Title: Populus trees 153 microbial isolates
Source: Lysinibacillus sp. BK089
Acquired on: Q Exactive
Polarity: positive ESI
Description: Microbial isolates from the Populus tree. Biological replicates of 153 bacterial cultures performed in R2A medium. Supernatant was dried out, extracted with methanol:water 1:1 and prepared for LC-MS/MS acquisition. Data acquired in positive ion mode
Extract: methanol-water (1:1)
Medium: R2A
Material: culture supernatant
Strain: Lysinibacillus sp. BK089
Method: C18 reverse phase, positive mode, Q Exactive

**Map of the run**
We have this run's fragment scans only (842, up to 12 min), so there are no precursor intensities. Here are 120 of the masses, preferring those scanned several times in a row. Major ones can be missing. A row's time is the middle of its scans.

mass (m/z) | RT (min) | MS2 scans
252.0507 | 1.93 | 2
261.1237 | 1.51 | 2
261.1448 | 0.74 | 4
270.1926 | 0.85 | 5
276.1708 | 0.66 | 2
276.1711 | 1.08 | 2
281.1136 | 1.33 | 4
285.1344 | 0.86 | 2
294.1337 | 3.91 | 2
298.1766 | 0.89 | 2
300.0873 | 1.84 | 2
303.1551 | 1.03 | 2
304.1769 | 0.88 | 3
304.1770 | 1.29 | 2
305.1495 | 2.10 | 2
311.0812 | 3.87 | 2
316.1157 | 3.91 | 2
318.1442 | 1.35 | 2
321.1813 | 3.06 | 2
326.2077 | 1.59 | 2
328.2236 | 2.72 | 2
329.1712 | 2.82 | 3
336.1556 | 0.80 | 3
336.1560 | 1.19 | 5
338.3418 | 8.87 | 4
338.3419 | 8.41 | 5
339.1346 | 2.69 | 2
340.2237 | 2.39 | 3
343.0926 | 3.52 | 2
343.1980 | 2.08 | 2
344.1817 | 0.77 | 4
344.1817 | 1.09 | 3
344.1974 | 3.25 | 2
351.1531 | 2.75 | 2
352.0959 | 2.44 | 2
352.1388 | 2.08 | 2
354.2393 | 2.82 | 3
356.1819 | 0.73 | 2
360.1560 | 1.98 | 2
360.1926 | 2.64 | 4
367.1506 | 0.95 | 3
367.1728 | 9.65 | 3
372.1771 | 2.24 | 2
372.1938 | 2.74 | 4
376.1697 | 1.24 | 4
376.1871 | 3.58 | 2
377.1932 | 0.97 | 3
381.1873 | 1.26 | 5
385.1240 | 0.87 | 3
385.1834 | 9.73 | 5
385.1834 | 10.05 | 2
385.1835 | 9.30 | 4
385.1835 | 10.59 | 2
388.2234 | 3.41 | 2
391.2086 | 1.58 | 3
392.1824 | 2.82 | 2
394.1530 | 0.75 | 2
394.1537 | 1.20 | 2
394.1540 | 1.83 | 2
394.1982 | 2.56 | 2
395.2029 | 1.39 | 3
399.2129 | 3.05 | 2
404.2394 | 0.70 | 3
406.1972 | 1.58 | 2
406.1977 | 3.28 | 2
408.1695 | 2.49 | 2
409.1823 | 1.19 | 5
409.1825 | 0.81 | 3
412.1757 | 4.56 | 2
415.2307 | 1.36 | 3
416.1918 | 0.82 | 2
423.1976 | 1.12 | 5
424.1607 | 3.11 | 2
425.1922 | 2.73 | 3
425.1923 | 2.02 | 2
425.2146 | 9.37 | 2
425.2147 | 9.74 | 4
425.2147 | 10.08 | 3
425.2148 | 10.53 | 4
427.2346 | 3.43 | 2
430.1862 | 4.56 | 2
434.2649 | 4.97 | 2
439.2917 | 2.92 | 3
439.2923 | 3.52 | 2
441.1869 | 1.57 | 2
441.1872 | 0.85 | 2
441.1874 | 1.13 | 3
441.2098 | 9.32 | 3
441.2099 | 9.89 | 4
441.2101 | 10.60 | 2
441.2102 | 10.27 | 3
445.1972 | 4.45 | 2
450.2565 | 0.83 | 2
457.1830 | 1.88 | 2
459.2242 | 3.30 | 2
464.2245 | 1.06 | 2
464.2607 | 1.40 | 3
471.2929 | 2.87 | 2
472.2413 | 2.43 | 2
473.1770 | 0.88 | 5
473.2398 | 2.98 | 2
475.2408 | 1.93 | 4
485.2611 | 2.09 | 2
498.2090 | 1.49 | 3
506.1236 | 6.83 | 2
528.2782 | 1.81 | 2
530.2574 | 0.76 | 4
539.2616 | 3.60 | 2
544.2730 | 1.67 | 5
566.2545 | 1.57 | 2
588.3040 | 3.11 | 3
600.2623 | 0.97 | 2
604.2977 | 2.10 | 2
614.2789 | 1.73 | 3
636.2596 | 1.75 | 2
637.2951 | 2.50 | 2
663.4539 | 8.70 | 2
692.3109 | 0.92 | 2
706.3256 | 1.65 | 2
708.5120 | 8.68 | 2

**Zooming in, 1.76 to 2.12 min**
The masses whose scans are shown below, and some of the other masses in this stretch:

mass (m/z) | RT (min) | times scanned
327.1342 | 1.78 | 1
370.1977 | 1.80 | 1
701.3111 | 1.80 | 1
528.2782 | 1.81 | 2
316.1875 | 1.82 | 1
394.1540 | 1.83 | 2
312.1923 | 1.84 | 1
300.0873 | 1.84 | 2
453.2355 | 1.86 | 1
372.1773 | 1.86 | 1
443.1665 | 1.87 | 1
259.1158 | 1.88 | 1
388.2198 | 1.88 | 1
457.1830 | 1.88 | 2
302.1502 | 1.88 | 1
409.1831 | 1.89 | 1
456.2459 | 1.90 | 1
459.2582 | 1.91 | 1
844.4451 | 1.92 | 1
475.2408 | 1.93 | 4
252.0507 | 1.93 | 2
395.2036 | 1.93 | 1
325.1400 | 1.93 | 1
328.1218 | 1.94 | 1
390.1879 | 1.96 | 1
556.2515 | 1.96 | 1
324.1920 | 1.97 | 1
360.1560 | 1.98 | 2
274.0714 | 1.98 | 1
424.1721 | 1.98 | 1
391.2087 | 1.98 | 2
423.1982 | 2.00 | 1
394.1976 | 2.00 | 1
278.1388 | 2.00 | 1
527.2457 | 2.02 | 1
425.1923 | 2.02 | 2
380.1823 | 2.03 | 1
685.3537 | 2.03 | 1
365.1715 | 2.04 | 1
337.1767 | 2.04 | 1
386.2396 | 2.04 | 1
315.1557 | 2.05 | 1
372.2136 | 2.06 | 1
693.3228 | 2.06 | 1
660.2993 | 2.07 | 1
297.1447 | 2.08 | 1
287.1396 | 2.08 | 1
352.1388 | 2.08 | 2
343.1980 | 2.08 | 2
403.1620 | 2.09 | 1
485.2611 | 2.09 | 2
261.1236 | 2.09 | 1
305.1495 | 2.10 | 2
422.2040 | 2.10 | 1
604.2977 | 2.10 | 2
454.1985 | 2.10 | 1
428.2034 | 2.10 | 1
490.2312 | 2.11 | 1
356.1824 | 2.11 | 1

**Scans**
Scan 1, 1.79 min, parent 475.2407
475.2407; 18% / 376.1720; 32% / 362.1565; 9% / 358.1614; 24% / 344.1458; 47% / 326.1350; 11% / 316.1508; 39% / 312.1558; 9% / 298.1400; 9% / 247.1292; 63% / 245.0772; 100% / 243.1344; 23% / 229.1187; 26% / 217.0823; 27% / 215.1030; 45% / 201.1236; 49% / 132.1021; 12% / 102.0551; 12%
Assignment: C20H35N4O9+; most likely C20H34N4O9 as [M+H]+. No structure assigned. A better scan would help confirm this. Confidence 0.85.
Peak assignments:
- 475.2407 precursor
- 376.1720 C15H26N3O8+ loss of C5H9NO
- 362.1565 C14H24N3O8+
- 358.1614 C15H24N3O7+
- 344.1458 C14H22N3O7+
- 326.1350 C14H20N3O6+
- 316.1508 C13H22N3O6+
- 312.1558 C14H22N3O5+
- 298.1400 C13H20N3O5+
- 247.1292 C10H19N2O5+
- 245.0772 C9H13N2O6+
- 243.1344 C11H19N2O4+
- 229.1187 C10H17N2O4+
- 217.0823 C8H13N2O5+
- 215.1030 C9H15N2O4+
- 201.1236 C9H17N2O3+
- 132.1021 C6H14NO2+
- 102.0551 C4H8NO2+

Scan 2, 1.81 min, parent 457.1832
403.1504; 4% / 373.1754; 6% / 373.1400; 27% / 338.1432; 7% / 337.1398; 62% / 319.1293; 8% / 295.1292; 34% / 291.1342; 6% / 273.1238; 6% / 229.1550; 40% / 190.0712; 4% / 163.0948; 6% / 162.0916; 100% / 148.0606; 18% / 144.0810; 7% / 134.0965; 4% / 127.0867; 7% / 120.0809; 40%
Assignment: C20H29N2O10+; most likely C20H28N2O10 as [M+H]+. No structure assigned. Confidence 0.72.
Peak assignments:
- 403.1504 C20H23N2O7+ loss of 3 H2O
- 373.1400 C19H21N2O6+
- 337.1398 C16H21N2O6+
- 319.1293 C16H19N2O5+
- 295.1292 C14H19N2O5+
- 291.1342 C15H19N2O4+
- 273.1238 C15H17N2O3+
- 229.1550 C11H21N2O3+
- 190.0712 C7H12NO5+
- 162.0916 C10H12NO+
- 148.0606 C5H10NO4+
- 144.0810 C10H10N+
- 134.0965 C9H12N+
- 127.0867 C6H11N2O+

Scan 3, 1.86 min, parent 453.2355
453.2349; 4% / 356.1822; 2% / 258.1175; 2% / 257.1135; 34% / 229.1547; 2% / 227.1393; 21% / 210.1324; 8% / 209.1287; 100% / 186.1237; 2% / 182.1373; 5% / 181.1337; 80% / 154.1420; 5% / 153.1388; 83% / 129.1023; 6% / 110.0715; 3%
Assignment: C21H33N4O7+; most likely C21H32N4O7 as [M+H]+. No structure assigned. Confidence 0.86.
Peak assignments:
- 453.2349 precursor
- 257.1135 C11H17N2O5+
- 227.1393 C11H19N2O3+
- 209.1287 C11H17N2O2+
- 181.1337 C10H17N2O+
- 153.1388 C9H17N2+

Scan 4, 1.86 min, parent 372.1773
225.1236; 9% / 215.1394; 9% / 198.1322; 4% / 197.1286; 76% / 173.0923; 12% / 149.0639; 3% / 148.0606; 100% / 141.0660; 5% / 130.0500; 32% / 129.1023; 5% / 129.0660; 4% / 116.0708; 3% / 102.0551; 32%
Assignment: C16H26N3O7+; most likely C16H25N3O7 as [M+H]+. No structure assigned. Confidence 0.90.
Peak assignments:
- 225.1236 C11H17N2O3+
- 215.1394 C10H19N2O3+
- 197.1286 C10H17N2O2+
- 173.0923 C7H13N2O3+
- 148.0606 C5H10NO4+
- 141.0660 C6H9N2O2+
- 130.0500 C5H8NO3+
- 129.0660 C5H9N2O2+
- 102.0551 C4H8NO2+
Candidates for C16H25N3O7 [M+H]+, with the chance of each:
- 11% CC(C)CC(NC(=O)C1CCC(=O)N1)C(=O)NC(CCC(=O)O)C(=O)O (in silico)
- 3% CCC(C)C(NC(=O)C1CCC(=O)N1)C(=O)NC(CCC(=O)O)C(=O)O (in silico)
- 86% other

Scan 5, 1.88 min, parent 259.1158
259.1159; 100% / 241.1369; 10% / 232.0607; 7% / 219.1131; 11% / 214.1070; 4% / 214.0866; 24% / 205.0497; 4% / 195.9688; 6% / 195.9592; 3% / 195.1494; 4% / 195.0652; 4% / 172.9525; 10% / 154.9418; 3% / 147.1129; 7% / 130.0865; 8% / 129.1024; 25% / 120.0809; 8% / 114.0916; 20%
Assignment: Low-mass fragments fit 147.1129 C6H15N2O2+, 130.0865 C6H12NO2+, 114.0916 C6H12NO+.

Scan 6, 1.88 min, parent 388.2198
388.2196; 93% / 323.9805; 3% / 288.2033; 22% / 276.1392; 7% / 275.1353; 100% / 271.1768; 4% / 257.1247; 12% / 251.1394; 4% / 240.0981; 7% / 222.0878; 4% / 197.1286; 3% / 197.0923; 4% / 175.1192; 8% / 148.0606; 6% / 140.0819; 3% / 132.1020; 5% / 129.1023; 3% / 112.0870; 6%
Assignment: Best ion formula, uncertain: C16H30N5O6+. A better scan would help confirm this. Confidence 0.65.
Peak assignments:
- 388.2196 precursor
- 288.2033 C12H26N5O3+
- 275.1353 C10H19N4O5+
- 271.1768 C12H23N4O3+
- 257.1247 C10H17N4O4+
- 240.0981 C10H14N3O4+
- 197.0923 C9H13N2O3+
- 175.1192 C6H15N4O2+
- 148.0606 C5H10NO4+
- 132.1020 C6H14NO2+
- 112.0870 C5H10N3+

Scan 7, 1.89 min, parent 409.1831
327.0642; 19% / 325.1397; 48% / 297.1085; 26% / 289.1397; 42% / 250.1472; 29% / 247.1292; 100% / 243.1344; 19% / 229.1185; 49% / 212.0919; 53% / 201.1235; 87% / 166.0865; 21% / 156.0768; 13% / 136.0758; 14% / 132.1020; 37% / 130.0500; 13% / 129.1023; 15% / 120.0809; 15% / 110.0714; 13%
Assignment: C16H29N2O10+; most likely C16H28N2O10 as [M+H]+. No structure assigned. A better scan would help confirm this. Confidence 0.73.
Peak assignments:
- 325.1397 C15H21N2O6+
- 297.1085 C13H17N2O6+
- 289.1397 C12H21N2O6+
- 247.1292 C10H19N2O5+
- 243.1344 C11H19N2O4+
- 229.1185 C10H17N2O4+
- 212.0919 C10H14NO4+
- 201.1235 C9H17N2O3+
- 166.0865 C9H12NO2+
- 136.0758 C8H10NO+
- 132.1020 C6H14NO2+
- 130.0500 C5H8NO3+

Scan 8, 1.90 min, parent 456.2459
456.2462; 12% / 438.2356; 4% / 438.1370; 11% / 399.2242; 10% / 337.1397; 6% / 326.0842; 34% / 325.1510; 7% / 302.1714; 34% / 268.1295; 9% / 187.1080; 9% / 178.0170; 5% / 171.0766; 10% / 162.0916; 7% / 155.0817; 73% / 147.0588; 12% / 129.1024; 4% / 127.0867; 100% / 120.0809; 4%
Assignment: Best ion formula, uncertain: C20H34N5O7+. Confidence 0.53.
Peak assignments:
- 456.2462 precursor
- 438.2356 C20H32N5O6+ loss of H2O
- 399.2242 C18H31N4O6+ loss of C2H3NO
- 337.1397 C16H21N2O6+
- 325.1510 C14H21N4O5+
- 302.1714 C13H24N3O5+
- 268.1295 C12H18N3O4+
- 187.1080 C8H15N2O3+
- 171.0766 C7H11N2O3+
- 162.0916 C10H12NO+
- 155.0817 C7H11N2O2+
- 127.0867 C6H11N2O+

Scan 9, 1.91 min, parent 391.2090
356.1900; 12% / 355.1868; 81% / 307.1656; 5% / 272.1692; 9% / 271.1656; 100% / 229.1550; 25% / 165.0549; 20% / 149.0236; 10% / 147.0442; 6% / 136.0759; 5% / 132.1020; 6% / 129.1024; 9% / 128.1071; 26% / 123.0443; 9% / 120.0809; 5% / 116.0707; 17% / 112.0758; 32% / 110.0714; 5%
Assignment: Best ion formula, uncertain: C17H31N2O8+. Confidence 0.52.
Peak assignments:
- 355.1868 C17H27N2O6+ loss of 2 H2O
- 307.1656 C16H23N2O4+
- 271.1656 C13H23N2O4+
- 229.1550 C11H21N2O3+
- 165.0549 C9H9O3+
- 149.0236 C8H5O3+
- 147.0442 C9H7O2+
- 136.0759 C8H10NO+
- 132.1020 C6H14NO2+
- 128.1071 C7H14NO+
- 123.0443 C7H7O2+
- 116.0707 C5H10NO2+
- 112.0758 C6H10NO+

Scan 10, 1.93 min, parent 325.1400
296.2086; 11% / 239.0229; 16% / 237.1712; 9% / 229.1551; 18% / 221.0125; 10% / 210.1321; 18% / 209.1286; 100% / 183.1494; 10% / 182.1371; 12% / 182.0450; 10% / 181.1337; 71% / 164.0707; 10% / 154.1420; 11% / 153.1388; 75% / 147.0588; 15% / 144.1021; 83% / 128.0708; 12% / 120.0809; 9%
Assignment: C15H21N2O6+; most likely C15H20N2O6 as [M+H]+. No structure assigned. Confidence 0.89. Likely class: Carboxylic acids and derivatives. A better scan would help confirm this.
Peak assignments:
- 209.1286 C11H17N2O2+
- 182.0450 C8H8NO4+
- 181.1337 C10H17N2O+
- 164.0707 C9H10NO2+
- 153.1388 C9H17N2+
- 144.1021 C7H14NO2+
- 128.0708 C6H10NO2+

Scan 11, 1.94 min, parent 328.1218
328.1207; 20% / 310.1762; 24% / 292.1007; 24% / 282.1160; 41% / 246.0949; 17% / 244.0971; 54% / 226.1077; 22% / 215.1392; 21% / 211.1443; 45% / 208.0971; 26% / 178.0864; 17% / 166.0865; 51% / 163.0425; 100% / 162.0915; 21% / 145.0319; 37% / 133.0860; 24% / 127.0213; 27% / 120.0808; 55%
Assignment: C15H22NO5S+; most likely C15H21NO5S as [M+H]+. No structure assigned. Confidence 0.79.
Peak assignments:
- 328.1207 precursor
- 292.1007 C15H18NO3S+ loss of 2 H2O
- 282.1160 C14H20NO3S+ loss of CH2O2
- 246.0949 C14H16NOS+
- 244.0971 C14H14NO3+
- 226.1077 C11H16NO4+
- 208.0971 C11H14NO3+
- 178.0864 C10H12NO2+
- 166.0865 C9H12NO2+
- 163.0425 C6H11O3S+
- 162.0915 C10H12NO+
- 145.0319 C6H9O2S+
- 133.0860 C6H13O3+
- 127.0213 C6H7OS+

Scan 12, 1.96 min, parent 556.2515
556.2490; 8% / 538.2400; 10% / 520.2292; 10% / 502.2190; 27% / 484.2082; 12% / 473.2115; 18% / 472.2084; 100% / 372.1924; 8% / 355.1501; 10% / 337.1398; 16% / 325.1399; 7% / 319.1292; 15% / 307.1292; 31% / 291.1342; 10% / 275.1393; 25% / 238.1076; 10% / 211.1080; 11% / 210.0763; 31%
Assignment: Neutral losses: 3 H2O to 502.2190. Tentative formulas, best first: C25H38N3O11+ 0.14.

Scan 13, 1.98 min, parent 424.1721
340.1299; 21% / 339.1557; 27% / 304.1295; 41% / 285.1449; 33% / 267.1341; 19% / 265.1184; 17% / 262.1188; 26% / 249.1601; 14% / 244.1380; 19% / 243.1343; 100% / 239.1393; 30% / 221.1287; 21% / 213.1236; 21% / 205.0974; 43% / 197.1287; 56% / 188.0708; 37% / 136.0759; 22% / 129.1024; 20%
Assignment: Neutral losses: C6H10O5 to 262.1188. Tentative formulas, best first: C19H26N3O8+ 0.66. If right, neutral C19H25N3O8, [M+H]+. Assuming C19H26N3O8+: fragment formulas: 340.1299 C18H18N3O4+, 339.1557 C16H23N2O6+, 304.1295 C15H18N3O4+, 285.1449 C13H21N2O5+, 267.1341 C13H19N2O4+, 265.1184 C13H17N2O4+, 262.1188 C13H16N3O3+, 249.1601 C14H21N2O2+, 243.1343 C11H19N2O4+, 239.1393 C12H19N2O3+, 221.1287 C12H17N2O2+, 213.1236 C10H17N2O3+, 205.0974 C11H13N2O2+, 197.1287 C10H17N2O2+, 188.0708 C11H10NO2+, 136.0759 C8H10NO+.

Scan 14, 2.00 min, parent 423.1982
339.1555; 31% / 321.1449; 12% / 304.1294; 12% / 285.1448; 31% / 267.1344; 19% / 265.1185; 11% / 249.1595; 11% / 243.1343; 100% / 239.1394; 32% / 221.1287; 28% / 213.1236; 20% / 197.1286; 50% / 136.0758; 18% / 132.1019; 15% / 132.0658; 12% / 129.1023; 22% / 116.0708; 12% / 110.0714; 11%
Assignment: Best ion formula, uncertain: C17H31N2O10+. This spectrum alone may not be enough to confirm it. Confidence 0.57.
Peak assignments:
- 339.1555 C16H23N2O6+
- 321.1449 C16H21N2O5+
- 285.1448 C13H21N2O5+
- 249.1595 C14H21N2O2+
- 243.1343 C11H19N2O4+
- 239.1394 C12H19N2O3+
- 221.1287 C12H17N2O2+
- 213.1236 C10H17N2O3+
- 197.1286 C10H17N2O2+
- 136.0758 C8H10NO+
- 132.1019 C6H14NO2+
- 132.0658 C5H10NO3+
- 116.0708 C5H10NO2+

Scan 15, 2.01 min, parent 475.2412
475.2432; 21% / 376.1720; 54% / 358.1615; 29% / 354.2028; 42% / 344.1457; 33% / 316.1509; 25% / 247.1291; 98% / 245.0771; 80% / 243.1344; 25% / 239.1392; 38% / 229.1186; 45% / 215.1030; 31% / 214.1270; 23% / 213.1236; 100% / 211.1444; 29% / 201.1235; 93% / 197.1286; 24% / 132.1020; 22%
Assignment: Best ion formula, uncertain: C20H35N4O9+. Confidence 0.53.
Peak assignments:
- 475.2432 precursor
- 376.1720 C15H26N3O8+ loss of C5H9NO
- 358.1615 C15H24N3O7+
- 354.2028 C17H28N3O5+
- 344.1457 C14H22N3O7+
- 316.1509 C13H22N3O6+
- 247.1291 C10H19N2O5+
- 245.0771 C9H13N2O6+
- 243.1344 C11H19N2O4+
- 239.1392 C12H19N2O3+
- 229.1186 C10H17N2O4+
- 215.1030 C9H15N2O4+
- 213.1236 C10H17N2O3+
- 211.1444 C11H19N2O2+
- 201.1235 C9H17N2O3+
- 197.1286 C10H17N2O2+
- 132.1020 C6H14NO2+

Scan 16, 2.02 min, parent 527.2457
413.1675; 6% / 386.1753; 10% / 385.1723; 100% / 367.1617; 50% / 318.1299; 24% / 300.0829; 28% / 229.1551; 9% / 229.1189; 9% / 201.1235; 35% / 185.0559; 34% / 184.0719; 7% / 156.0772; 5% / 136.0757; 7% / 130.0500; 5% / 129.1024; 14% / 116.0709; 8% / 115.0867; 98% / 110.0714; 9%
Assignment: Best ion formula, uncertain: C22H35N6O9+. Confidence 0.57.
Peak assignments:
- 413.1675 C17H25N4O8+
- 385.1723 C16H25N4O7+
- 367.1617 C16H23N4O6+
- 318.1299 C12H20N3O7+
- 300.0829 C11H14N3O7+
- 229.1551 C11H21N2O3+
- 201.1235 C9H17N2O3+
- 185.0559 C7H9N2O4+
- 184.0719 C7H10N3O3+
- 156.0772 C6H10N3O2+
- 136.0757 C8H10NO+
- 130.0500 C5H8NO3+
- 116.0709 C5H10NO2+
- 115.0867 C5H11N2O+
- 110.0714 C5H8N3+

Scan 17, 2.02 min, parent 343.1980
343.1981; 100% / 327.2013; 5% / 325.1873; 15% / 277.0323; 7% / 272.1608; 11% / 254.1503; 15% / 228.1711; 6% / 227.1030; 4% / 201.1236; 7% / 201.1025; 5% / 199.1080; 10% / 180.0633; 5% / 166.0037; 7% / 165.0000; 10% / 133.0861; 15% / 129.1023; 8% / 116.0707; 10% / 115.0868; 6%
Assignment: Best ion formula, uncertain: C15H27N4O5+. A better scan would help confirm this. Confidence 0.75.
Peak assignments:
- 343.1981 precursor
- 325.1873 C15H25N4O4+ loss of H2O
- 272.1608 C12H22N3O4+ loss of C3H5NO
- 254.1503 C12H20N3O3+ loss of C3H7NO2
- 228.1711 C11H22N3O2+
- 227.1030 C10H15N2O4+
- 201.1236 C9H17N2O3+
- 201.1025 C12H13N2O+
- 199.1080 C9H15N2O3+
- 133.0861 C6H13O3+
- 116.0707 C5H10NO2+
- 115.0868 C5H11N2O+

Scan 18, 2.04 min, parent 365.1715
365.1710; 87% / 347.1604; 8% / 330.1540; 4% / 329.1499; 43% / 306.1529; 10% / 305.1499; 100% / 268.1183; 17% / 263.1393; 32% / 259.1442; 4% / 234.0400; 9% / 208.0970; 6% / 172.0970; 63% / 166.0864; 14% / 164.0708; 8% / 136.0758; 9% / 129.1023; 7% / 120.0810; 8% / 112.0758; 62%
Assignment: Best ion formula, uncertain: C18H25N2O6+. A better scan would help confirm this. Confidence 0.73.
Peak assignments:
- 365.1710 precursor
- 347.1604 C18H23N2O5+ loss of H2O
- 329.1499 C18H21N2O4+ loss of 2 H2O
- 305.1499 C16H21N2O4+ loss of C2H4O2
- 268.1183 C13H18NO5+ loss of C5H7NO
- 263.1393 C14H19N2O3+
- 259.1442 C15H19N2O2+
- 234.0400 C11H8NO5+
- 208.0970 C11H14NO3+
- 172.0970 C8H14NO3+
- 166.0864 C9H12NO2+
- 164.0708 C9H10NO2+
- 136.0758 C8H10NO+
- 112.0758 C6H10NO+

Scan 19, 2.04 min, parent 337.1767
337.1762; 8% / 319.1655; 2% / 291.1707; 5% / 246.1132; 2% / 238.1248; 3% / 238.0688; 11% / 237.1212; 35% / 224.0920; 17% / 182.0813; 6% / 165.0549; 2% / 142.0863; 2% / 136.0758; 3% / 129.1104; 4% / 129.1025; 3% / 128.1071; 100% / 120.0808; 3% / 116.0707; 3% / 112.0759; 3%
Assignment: C17H25N2O5+; most likely C17H24N2O5 as [M+H]+. No structure assigned. Confidence 0.96. Likely class: Carboxylic acids and derivatives.
Peak assignments:
- 337.1762 precursor
- 291.1707 C16H23N2O3+ loss of CH2O2
- 224.0920 C11H14NO4+
- 182.0813 C9H12NO3+
- 128.1071 C7H14NO+

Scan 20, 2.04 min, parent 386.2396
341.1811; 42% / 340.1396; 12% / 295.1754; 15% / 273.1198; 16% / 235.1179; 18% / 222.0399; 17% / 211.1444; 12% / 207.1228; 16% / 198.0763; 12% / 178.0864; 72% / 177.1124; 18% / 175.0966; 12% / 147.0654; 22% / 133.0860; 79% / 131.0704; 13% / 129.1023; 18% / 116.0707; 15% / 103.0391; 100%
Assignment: Best ion formula, uncertain: C16H36NO9+. Confidence 0.75.
Peak assignments:
- 341.1811 C14H29O9+ loss of C2H7N
- 295.1754 C13H27O7+ loss of C3H9NO2
- 207.1228 C9H19O5+
- 198.0763 C9H12NO4+
- 178.0864 C10H12NO2+
- 177.1124 C8H17O4+
- 175.0966 C8H15O4+
- 147.0654 C6H11O4+
- 133.0860 C6H13O3+
- 131.0704 C6H11O3+
- 103.0391 C4H7O3+

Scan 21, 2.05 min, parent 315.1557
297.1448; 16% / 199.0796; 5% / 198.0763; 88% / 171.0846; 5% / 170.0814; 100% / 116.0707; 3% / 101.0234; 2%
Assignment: C14H23N2O6+; most likely C14H22N2O6 as [M+H]+. No structure assigned. Confidence 0.99.
Peak assignments:
- 297.1448 C14H21N2O5+ loss of H2O
- 198.0763 C9H12NO4+
- 170.0814 C8H12NO3+
Candidates for C14H22N2O6 [M+H]+, with the chance of each:
- 21% CC(C)C(NC(=O)C1CCCN1C(=O)CCC(=O)O)C(=O)O (in silico)
- 79% other

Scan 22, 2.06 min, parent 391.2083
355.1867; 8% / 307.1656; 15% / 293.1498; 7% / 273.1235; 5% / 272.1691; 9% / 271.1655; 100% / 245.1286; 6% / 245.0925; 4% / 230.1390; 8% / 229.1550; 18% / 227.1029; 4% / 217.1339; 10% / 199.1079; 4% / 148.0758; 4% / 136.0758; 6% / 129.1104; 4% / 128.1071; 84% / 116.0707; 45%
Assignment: C17H31N2O8+; most likely C17H30N2O8 as [M+H]+. No structure assigned. A better scan would help confirm this. Confidence 0.81.
Peak assignments:
- 355.1867 C17H27N2O6+ loss of 2 H2O
- 307.1656 C16H23N2O4+
- 293.1498 C15H21N2O4+
- 273.1235 C15H17N2O3+
- 271.1655 C13H23N2O4+
- 245.1286 C14H17N2O2+
- 230.1390 C11H20NO4+
- 229.1550 C11H21N2O3+
- 148.0758 C9H10NO+
- 136.0758 C8H10NO+
- 128.1071 C7H14NO+
- 116.0707 C5H10NO2+

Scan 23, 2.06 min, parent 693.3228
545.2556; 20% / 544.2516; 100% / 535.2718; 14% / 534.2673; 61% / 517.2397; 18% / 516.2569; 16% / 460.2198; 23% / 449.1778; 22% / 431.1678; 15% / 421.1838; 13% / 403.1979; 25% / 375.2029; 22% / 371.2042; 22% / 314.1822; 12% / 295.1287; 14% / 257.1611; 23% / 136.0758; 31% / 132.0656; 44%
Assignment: Low-mass fragments fit 136.0758 C8H10NO+, 132.0656 C5H10NO3+. Often a marker: 136.0758 (tyrosine immonium); isomers are possible.

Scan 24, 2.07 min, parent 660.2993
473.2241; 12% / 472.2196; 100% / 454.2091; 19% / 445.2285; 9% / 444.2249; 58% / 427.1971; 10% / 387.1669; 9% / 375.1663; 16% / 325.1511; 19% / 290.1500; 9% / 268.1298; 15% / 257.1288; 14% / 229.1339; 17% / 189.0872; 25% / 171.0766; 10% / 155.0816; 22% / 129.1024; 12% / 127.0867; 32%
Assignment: C30H42N7O10+; most likely C30H41N7O10 as [M+H]+. No structure assigned. Confidence 0.99.
Peak assignments:
- 325.1511 C14H21N4O5+
- 290.1500 C15H20N3O3+
- 257.1288 C15H17N2O2+
- 229.1339 C14H17N2O+
- 189.0872 C7H13N2O4+
- 171.0766 C7H11N2O3+
- 155.0816 C7H11N2O2+
- 127.0867 C6H11N2O+

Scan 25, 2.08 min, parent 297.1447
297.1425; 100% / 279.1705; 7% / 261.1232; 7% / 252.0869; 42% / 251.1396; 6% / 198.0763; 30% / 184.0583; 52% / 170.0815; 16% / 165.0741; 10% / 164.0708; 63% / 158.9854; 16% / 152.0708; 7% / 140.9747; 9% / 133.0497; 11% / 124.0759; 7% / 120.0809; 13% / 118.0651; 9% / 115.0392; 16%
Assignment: Neutral losses: 2 H2O to 261.1232, C2H7N to 252.0869. Low-mass fragments fit 170.0815 C8H12NO3+, 152.0708 C8H10NO2+, 133.0497 C5H9O4+, 124.0759 C7H10NO+, 118.0651 C8H8N+, 115.0392 C5H7O3+.

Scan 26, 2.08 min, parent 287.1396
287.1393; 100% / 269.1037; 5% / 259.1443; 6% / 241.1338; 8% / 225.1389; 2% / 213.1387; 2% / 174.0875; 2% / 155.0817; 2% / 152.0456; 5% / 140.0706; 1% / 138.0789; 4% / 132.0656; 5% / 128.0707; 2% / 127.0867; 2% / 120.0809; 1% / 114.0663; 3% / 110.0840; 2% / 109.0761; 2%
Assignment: C16H19N2O3+; most likely C16H18N2O3 as [M+H]+. No structure assigned. Confidence 0.80.
Peak assignments:
- 287.1393 precursor
- 259.1443 C15H19N2O2+ loss of CO
- 241.1338 C15H17N2O+ loss of CH2O2
- 225.1389 C15H17N2+ loss of CH2O3
- 213.1387 C14H17N2+ loss of C2H2O3
- 155.0817 C7H11N2O2+
- 140.0706 C7H10NO2+
- 138.0789 C7H10N2O+•
- 132.0656 C5H10NO3+
- 128.0707 C6H10NO2+
- 127.0867 C6H11N2O+
- 109.0761 C6H9N2+

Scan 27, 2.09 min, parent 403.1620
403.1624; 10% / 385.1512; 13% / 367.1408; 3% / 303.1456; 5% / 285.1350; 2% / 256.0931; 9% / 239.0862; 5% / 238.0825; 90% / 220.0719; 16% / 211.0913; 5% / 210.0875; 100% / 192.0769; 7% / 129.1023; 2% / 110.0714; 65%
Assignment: C19H23N4O6+; most likely C19H22N4O6 as [M+H]+. No structure assigned. Confidence 1.00. Likely class: Carboxylic acids and derivatives.
Peak assignments:
- 403.1624 precursor
- 385.1512 C19H21N4O5+ loss of H2O
- 303.1456 C15H19N4O3+
- 256.0931 C10H14N3O5+
- 238.0825 C10H12N3O4+
- 220.0719 C10H10N3O3+
- 210.0875 C9H12N3O3+
- 192.0769 C9H10N3O2+
- 110.0714 C5H8N3+
Candidates for C19H22N4O6 [M+H]+, with the chance of each:
- 17% O=C(O)CCC(=O)NC(Cc1cnc[nH]1)C(=O)NC(Cc1ccccc1)C(=O)O (in silico)
- 83% other

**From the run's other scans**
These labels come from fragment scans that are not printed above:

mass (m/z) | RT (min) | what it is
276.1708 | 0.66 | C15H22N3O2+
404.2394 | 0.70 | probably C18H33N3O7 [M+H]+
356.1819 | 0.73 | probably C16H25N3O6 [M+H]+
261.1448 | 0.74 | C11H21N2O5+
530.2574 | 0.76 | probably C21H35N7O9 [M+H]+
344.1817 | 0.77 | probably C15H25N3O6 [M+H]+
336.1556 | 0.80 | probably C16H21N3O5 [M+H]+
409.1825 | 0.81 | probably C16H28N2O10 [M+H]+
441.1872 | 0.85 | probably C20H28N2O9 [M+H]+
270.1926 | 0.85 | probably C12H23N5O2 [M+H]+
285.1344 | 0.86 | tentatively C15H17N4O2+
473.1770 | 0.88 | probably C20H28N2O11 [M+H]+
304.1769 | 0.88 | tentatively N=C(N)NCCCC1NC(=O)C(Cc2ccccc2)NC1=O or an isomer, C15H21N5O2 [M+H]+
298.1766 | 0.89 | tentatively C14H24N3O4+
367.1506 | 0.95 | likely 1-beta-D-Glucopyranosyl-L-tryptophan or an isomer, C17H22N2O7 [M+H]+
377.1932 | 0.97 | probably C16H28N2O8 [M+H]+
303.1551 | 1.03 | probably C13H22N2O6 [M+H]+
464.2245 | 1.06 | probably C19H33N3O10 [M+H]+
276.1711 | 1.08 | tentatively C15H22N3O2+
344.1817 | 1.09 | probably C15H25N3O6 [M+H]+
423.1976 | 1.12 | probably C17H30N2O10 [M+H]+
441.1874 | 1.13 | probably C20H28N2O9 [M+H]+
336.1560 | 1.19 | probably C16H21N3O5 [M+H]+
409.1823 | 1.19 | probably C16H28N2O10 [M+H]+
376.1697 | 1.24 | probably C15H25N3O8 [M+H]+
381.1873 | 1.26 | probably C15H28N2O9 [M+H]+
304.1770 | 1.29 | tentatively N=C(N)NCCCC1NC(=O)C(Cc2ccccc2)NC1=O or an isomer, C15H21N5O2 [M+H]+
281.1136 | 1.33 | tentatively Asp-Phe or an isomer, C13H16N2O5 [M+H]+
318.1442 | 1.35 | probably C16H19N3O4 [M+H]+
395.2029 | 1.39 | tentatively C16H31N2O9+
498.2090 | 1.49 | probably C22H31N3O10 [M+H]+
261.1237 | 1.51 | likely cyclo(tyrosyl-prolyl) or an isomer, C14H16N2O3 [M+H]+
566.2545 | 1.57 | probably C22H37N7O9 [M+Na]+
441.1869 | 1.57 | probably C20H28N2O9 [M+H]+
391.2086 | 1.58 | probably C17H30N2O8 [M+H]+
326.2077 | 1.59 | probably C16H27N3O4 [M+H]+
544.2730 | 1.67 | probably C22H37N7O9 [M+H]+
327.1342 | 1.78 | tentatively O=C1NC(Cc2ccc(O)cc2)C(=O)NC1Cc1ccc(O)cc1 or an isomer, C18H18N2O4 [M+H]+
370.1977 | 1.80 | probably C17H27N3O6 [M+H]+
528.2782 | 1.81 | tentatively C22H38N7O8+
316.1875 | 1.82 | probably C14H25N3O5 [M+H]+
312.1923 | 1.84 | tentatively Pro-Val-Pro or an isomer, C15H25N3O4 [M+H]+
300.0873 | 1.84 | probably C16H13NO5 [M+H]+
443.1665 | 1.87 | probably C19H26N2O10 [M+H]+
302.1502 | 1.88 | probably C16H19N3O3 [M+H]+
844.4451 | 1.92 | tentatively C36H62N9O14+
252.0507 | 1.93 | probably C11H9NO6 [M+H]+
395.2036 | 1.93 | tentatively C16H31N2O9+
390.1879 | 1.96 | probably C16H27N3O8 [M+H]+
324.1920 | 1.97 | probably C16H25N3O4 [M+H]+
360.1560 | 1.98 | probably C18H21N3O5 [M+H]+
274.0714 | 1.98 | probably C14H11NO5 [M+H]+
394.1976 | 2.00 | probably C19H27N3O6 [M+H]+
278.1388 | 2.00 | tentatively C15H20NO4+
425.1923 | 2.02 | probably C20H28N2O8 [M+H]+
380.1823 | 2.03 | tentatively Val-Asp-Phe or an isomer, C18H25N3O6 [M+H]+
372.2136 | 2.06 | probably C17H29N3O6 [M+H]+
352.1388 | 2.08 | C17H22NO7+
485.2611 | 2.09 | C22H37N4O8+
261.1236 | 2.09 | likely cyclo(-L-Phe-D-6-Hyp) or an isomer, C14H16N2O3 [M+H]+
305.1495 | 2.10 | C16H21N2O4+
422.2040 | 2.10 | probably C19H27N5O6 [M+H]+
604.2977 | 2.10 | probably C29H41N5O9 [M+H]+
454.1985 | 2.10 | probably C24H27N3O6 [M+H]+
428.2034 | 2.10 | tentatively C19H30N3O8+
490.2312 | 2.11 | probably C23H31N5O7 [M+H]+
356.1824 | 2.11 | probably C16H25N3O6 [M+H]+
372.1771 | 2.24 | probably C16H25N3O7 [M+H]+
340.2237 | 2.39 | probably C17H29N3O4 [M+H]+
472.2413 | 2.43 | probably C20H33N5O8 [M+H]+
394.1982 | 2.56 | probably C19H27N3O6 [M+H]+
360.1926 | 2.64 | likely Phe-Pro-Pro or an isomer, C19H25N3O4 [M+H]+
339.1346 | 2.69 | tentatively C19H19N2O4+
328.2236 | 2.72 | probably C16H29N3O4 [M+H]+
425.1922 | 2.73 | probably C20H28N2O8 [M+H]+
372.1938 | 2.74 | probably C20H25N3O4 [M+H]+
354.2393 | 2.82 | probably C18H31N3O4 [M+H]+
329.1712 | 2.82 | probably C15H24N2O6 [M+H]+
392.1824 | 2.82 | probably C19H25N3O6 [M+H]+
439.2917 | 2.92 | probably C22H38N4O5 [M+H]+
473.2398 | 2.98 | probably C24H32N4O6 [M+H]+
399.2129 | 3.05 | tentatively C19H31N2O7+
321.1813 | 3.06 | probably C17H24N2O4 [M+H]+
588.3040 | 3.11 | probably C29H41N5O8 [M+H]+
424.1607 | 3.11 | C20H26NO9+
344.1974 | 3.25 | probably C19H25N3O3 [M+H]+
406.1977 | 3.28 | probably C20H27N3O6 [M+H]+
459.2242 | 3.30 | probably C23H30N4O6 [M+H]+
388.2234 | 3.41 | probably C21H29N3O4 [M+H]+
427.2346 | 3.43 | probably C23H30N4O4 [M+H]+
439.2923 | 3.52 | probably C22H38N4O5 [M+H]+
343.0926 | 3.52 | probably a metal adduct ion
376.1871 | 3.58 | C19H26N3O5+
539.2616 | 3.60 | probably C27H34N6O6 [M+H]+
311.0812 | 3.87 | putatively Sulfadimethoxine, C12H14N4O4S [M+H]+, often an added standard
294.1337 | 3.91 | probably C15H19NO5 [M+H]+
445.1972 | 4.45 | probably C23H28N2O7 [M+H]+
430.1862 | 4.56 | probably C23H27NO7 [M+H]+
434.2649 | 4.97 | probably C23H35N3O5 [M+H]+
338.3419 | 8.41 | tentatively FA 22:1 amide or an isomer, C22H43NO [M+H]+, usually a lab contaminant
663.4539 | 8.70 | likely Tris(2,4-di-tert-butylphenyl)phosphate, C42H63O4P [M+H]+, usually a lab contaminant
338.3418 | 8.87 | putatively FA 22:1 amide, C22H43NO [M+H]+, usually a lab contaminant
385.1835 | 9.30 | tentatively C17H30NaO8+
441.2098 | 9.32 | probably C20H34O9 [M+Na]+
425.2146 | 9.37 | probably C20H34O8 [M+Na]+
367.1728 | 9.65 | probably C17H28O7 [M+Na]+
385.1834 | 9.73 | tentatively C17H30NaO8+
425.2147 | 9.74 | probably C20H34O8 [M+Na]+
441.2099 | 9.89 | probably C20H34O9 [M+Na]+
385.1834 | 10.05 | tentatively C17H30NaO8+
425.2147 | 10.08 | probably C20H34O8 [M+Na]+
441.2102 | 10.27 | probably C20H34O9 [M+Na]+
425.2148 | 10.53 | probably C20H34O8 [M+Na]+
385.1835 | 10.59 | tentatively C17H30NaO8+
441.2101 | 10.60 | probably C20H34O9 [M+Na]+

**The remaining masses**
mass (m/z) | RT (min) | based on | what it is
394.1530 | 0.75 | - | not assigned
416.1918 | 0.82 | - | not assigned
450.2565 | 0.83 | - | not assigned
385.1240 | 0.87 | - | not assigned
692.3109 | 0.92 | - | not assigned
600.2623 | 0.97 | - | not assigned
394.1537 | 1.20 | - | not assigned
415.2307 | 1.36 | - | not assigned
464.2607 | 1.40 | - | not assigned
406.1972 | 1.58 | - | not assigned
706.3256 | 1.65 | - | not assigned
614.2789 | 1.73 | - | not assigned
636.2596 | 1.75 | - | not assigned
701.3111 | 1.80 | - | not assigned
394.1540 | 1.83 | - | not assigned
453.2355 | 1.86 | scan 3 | probably C21H32N4O7 [M+H]+
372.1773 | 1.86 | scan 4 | probably C16H25N3O7 [M+H]+
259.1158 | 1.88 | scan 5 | not assigned
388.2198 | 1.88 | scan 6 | tentatively C16H30N5O6+
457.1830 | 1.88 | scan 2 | probably C20H28N2O10 [M+H]+
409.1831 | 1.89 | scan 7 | probably C16H28N2O10 [M+H]+
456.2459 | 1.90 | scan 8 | tentatively C20H34N5O7+
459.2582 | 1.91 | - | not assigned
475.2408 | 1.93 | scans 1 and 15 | probably C20H34N4O9 [M+H]+
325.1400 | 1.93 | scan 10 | probably C15H20N2O6 [M+H]+
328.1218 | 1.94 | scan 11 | probably C15H21NO5S [M+H]+
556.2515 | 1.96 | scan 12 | not assigned
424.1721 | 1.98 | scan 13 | not assigned
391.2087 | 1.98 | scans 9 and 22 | probably C17H30N2O8 [M+H]+
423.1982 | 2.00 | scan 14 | tentatively C17H31N2O10+
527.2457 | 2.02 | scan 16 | tentatively C22H35N6O9+
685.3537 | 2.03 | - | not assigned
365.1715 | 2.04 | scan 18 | tentatively C18H25N2O6+
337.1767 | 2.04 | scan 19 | probably C17H24N2O5 [M+H]+
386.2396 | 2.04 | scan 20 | tentatively C16H36NO9+
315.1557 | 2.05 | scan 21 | probably C14H22N2O6 [M+H]+
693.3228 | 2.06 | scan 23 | not assigned
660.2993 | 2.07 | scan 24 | probably C30H41N7O10 [M+H]+
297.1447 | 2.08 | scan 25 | not assigned
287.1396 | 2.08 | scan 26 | probably C16H18N2O3 [M+H]+
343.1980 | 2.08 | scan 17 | tentatively C15H27N4O5+
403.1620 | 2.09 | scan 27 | probably C19H22N4O6 [M+H]+
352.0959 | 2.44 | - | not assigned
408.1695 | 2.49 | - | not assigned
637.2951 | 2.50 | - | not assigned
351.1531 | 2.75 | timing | probably [M+Na]+ of the molecule that gives 329.1712 (C15H24N2O6)
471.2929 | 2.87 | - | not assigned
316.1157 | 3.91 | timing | probably [M+Na]+ of the molecule that gives 294.1337 (C15H19NO5)
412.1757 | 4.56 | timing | probably [M+H-H2O]+ of the molecule that gives 430.1862 (C23H27NO7)
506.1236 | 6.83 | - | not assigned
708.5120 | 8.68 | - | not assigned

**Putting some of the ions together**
- At 2.82 min, 2 masses probably come from one molecule, C15H24N2O6: 329.1712 [M+H]+ and 351.1531 [M+Na]+.
- At 3.91 min, 2 masses probably come from one molecule, C15H19NO5: 294.1337 [M+H]+ and 316.1157 [M+Na]+.
- At 4.56 min, 2 masses probably come from one molecule, C23H27NO7: 430.1862 [M+H]+ and 412.1757 [M+H-H2O]+.